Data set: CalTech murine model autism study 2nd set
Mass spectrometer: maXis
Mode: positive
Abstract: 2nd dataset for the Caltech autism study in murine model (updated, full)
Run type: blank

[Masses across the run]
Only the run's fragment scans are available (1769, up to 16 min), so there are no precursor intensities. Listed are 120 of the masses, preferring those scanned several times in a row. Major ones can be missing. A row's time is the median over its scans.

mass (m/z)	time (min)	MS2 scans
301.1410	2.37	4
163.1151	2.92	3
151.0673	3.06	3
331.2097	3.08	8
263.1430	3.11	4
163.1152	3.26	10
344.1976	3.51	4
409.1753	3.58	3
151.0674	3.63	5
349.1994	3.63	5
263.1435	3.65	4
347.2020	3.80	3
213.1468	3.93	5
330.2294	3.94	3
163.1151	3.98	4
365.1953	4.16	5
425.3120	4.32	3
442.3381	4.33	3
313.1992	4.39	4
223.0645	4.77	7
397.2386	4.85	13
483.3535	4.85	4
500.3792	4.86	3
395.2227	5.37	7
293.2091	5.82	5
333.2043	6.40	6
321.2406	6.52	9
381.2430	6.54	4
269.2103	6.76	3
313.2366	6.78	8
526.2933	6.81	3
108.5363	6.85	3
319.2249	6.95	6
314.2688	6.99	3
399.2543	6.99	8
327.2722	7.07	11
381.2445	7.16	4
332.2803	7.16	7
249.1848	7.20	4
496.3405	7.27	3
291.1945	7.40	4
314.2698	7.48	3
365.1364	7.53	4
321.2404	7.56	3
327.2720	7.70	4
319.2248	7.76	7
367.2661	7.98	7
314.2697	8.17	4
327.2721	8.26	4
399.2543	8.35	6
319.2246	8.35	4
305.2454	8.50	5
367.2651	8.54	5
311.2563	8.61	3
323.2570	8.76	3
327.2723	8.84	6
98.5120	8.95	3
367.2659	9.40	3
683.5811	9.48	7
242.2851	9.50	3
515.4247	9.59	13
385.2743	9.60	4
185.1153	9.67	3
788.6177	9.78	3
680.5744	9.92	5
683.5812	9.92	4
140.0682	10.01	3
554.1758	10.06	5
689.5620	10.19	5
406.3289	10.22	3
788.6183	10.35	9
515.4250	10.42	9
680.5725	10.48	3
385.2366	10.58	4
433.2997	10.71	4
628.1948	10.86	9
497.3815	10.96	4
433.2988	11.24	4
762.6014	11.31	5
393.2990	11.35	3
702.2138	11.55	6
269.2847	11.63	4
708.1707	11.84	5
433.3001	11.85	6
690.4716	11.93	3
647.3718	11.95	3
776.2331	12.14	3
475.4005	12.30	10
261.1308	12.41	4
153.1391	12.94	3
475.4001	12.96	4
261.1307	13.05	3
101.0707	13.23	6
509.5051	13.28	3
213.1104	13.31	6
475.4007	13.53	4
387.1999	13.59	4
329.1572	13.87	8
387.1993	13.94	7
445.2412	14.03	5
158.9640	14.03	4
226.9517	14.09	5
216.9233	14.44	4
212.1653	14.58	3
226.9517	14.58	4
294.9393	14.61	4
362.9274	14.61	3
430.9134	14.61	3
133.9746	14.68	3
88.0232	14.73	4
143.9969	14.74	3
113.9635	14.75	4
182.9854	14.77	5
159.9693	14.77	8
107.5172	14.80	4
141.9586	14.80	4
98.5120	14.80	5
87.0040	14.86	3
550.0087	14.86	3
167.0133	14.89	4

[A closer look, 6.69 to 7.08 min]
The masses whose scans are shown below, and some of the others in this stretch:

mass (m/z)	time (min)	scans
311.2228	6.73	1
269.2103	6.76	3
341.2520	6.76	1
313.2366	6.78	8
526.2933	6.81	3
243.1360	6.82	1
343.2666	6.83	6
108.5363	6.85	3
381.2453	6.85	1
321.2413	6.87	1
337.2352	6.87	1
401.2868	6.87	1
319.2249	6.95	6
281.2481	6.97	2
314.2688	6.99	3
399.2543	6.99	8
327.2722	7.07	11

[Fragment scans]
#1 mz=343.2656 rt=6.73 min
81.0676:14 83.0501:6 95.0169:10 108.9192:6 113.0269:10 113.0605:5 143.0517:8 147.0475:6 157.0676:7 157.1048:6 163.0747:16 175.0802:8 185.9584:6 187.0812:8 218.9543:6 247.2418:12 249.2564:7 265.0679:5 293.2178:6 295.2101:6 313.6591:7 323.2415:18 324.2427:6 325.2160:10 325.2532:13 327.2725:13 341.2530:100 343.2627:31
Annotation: Best ion formula, uncertain: C23H35O2+. A better scan would help confirm this. Much of the strong signal is not assigned to this ion.

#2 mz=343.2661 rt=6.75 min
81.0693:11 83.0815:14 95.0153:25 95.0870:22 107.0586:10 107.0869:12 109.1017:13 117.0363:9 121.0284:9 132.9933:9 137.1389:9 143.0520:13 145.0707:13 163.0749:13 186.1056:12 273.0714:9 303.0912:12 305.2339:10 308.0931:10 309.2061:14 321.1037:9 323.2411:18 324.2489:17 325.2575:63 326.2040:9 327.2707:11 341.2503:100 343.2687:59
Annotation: Losses from the precursor: H2O to 325.2575. By mass alone: 109.1017 C8H13+, 107.0869 C8H11+. Ranked ion formulas (unconfirmed): C20H39O2S+, score 0.09. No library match.

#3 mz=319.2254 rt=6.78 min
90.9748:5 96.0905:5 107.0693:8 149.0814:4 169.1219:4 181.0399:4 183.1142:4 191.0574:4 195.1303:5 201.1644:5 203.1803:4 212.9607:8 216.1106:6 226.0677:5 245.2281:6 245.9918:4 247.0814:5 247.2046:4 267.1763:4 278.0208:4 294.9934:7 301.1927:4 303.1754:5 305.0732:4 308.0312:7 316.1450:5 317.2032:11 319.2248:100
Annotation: Best ion formula, uncertain: C18H32NaO3+. Another ion of the same compound would help confirm this.

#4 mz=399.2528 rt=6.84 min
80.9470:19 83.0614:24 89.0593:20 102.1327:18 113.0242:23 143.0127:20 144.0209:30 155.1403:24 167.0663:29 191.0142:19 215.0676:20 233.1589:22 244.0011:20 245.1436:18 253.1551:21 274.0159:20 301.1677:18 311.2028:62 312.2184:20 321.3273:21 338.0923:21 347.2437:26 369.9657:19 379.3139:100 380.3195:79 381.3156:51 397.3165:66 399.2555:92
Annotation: By mass alone: 113.0242 C5H5O3+, 89.0593 C4H9O2+, 83.0614 C4H7N2+. Often a marker: 89.0593 (polyethylene glycol unit); isomers are possible. Formula: undetermined. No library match.

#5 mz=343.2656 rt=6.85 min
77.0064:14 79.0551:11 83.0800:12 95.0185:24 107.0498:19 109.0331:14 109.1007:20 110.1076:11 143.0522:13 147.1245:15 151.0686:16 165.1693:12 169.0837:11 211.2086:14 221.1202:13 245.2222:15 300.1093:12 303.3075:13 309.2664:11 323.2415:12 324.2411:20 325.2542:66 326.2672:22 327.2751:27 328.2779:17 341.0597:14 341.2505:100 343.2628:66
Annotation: Best ion formula, uncertain: C23H35O2+. A better scan would help confirm this. Much of the strong signal is not assigned to this ion.

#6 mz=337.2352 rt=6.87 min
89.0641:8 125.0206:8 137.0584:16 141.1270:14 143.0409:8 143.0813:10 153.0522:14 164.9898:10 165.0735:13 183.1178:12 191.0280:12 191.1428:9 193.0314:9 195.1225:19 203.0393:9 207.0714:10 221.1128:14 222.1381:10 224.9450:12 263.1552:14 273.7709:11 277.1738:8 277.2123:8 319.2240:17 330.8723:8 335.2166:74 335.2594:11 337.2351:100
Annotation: Losses from the precursor: H2O to 319.2240, C2H4O2 to 277.2123. Formula: undetermined. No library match.

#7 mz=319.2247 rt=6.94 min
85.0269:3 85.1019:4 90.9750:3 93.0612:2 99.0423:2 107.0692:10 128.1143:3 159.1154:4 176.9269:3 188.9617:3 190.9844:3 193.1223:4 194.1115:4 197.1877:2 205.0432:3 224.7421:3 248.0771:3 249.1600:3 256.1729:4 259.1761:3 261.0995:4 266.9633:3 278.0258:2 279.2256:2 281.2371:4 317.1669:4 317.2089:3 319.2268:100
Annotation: The ion is C18H32NaO3+. Another ion of the same compound would help confirm this.

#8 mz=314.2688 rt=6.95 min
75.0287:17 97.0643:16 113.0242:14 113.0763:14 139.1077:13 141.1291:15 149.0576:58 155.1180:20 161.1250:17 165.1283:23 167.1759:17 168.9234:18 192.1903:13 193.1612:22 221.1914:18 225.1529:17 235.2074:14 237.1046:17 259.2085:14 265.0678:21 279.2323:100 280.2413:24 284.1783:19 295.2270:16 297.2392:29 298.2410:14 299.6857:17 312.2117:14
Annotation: Best ion formula, uncertain: C18H36NO3+. Much of the strong signal is not assigned to this ion.

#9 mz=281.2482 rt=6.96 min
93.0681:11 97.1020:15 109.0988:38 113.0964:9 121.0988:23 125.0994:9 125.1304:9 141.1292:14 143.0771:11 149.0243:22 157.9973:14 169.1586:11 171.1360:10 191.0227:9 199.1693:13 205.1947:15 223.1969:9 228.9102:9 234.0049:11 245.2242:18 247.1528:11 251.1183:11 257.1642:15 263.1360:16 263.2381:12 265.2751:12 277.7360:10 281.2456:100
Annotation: Best ion formula, uncertain: C18H33O2+. Much of the strong signal is not assigned to this ion.

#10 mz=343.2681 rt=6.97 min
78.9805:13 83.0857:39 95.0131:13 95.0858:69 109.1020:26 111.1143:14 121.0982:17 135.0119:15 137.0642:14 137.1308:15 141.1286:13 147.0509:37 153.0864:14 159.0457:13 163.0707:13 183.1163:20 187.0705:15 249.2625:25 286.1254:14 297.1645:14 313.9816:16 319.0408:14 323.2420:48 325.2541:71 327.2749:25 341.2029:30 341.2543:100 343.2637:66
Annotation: By mass alone: 141.1286 C9H17O+, 109.1020 C8H13+, 95.0858 C7H11+, 95.0131 C5H3O2+, 83.0857 C6H11+. Formula: undetermined. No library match.

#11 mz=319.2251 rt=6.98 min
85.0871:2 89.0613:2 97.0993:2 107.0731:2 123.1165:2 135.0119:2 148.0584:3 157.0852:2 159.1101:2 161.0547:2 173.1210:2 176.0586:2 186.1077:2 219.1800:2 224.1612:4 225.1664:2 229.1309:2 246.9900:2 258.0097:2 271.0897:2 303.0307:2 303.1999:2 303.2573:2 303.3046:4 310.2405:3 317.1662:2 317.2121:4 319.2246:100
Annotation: The ion is C18H32NaO3+. Another ion of the same compound would help confirm this.

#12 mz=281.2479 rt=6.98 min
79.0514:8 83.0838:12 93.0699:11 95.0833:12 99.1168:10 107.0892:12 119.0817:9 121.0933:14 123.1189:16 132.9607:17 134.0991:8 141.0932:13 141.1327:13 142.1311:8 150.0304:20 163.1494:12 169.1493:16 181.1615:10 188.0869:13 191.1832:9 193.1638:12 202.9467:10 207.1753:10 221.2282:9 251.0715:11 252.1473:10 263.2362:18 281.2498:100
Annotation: Best ion formula, uncertain: C18H33O2+. Much of the strong signal is not assigned to this ion.

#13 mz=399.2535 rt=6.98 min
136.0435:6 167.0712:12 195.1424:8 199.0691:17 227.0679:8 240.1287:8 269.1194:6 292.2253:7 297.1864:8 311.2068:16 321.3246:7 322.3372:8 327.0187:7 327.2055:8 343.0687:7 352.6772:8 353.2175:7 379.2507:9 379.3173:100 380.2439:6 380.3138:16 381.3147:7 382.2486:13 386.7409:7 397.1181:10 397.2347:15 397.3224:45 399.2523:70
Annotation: Best ion formula, uncertain: C25H35O4+. Much of the strong signal is not assigned to this ion.

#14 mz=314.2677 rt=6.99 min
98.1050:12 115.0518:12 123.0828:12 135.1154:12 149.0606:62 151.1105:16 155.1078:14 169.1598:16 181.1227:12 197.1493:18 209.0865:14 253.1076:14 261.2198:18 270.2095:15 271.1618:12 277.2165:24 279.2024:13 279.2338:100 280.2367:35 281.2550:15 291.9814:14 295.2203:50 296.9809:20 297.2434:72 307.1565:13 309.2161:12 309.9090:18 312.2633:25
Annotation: Best ion formula, uncertain: C18H36NO3+.

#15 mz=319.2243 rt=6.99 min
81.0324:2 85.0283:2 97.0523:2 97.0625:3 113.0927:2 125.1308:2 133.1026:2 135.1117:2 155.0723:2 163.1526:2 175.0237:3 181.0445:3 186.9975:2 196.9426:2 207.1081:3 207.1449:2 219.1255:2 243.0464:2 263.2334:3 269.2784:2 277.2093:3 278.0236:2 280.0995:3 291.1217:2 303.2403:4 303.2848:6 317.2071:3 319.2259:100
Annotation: Best ion formula, uncertain: C18H32NaO3+. Another ion of the same compound would help confirm this.

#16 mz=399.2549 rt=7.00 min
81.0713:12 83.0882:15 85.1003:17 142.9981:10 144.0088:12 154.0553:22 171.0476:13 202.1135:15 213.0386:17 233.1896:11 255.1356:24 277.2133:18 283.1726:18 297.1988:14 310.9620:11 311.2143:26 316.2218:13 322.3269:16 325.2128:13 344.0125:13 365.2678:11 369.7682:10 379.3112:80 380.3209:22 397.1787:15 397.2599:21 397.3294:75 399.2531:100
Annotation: Losses from the precursor: H2S to 365.2678. By mass alone: 142.9981 C5H3O5+, 85.1003 C6H13+. Formula: undetermined. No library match.

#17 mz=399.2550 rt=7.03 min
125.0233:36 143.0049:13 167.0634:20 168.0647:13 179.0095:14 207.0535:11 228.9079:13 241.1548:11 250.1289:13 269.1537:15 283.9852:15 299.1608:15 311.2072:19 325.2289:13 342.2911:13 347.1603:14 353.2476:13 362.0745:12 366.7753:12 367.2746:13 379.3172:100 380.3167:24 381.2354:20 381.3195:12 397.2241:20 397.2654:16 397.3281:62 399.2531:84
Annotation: Losses from the precursor: CH2O2 to 353.2476. Formula: undetermined. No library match.

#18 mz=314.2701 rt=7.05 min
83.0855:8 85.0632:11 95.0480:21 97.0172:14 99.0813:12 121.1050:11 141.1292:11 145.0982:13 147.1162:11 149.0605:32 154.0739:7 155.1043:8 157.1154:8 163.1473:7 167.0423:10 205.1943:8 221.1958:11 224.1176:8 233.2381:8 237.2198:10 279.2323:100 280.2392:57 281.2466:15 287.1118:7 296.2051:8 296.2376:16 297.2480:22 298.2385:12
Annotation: Ion C18H36NO3+, likely [M+NH4]+ of C18H32O3; structure open.
Peaks:
83.0855: C6H11+
99.0813: C6H11O+
147.1162: C11H15+
163.1473: C12H19+
205.1943: C15H25+
237.2198: C16H29O+ loss of C2H7NO2
279.2323: C18H31O2+ loss of H2O + NH3
298.2385: C17H32NO3+ loss of CH4

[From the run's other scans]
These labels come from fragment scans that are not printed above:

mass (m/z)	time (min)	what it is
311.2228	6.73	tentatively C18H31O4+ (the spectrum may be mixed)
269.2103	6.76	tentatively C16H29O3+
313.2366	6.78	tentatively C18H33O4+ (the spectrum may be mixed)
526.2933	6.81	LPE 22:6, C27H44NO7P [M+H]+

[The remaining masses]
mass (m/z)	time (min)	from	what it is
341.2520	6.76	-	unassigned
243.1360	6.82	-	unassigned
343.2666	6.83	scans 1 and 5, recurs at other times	tentatively C23H35O2+ (the spectrum may be mixed) (perhaps background, or a peak's tail)
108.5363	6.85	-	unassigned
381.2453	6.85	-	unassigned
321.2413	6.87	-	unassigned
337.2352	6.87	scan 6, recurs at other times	unassigned (perhaps background, or a peak's tail)
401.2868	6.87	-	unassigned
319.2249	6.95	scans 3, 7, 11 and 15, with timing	probably [M+Na]+ of the molecule that gives 314.2688 (C18H32O3)
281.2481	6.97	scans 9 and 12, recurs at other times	tentatively C18H33O2+ (the spectrum may be mixed) (perhaps background, or a peak's tail)
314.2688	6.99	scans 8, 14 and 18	probably C18H32O3 [M+NH4]+
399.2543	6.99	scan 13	tentatively C25H35O4+ (the spectrum may be mixed)
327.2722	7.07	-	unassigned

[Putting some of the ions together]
- At 6.99 min, 2 masses probably come from one molecule, C18H32O3: 314.2688 [M+NH4]+ and 319.2249 [M+Na]+.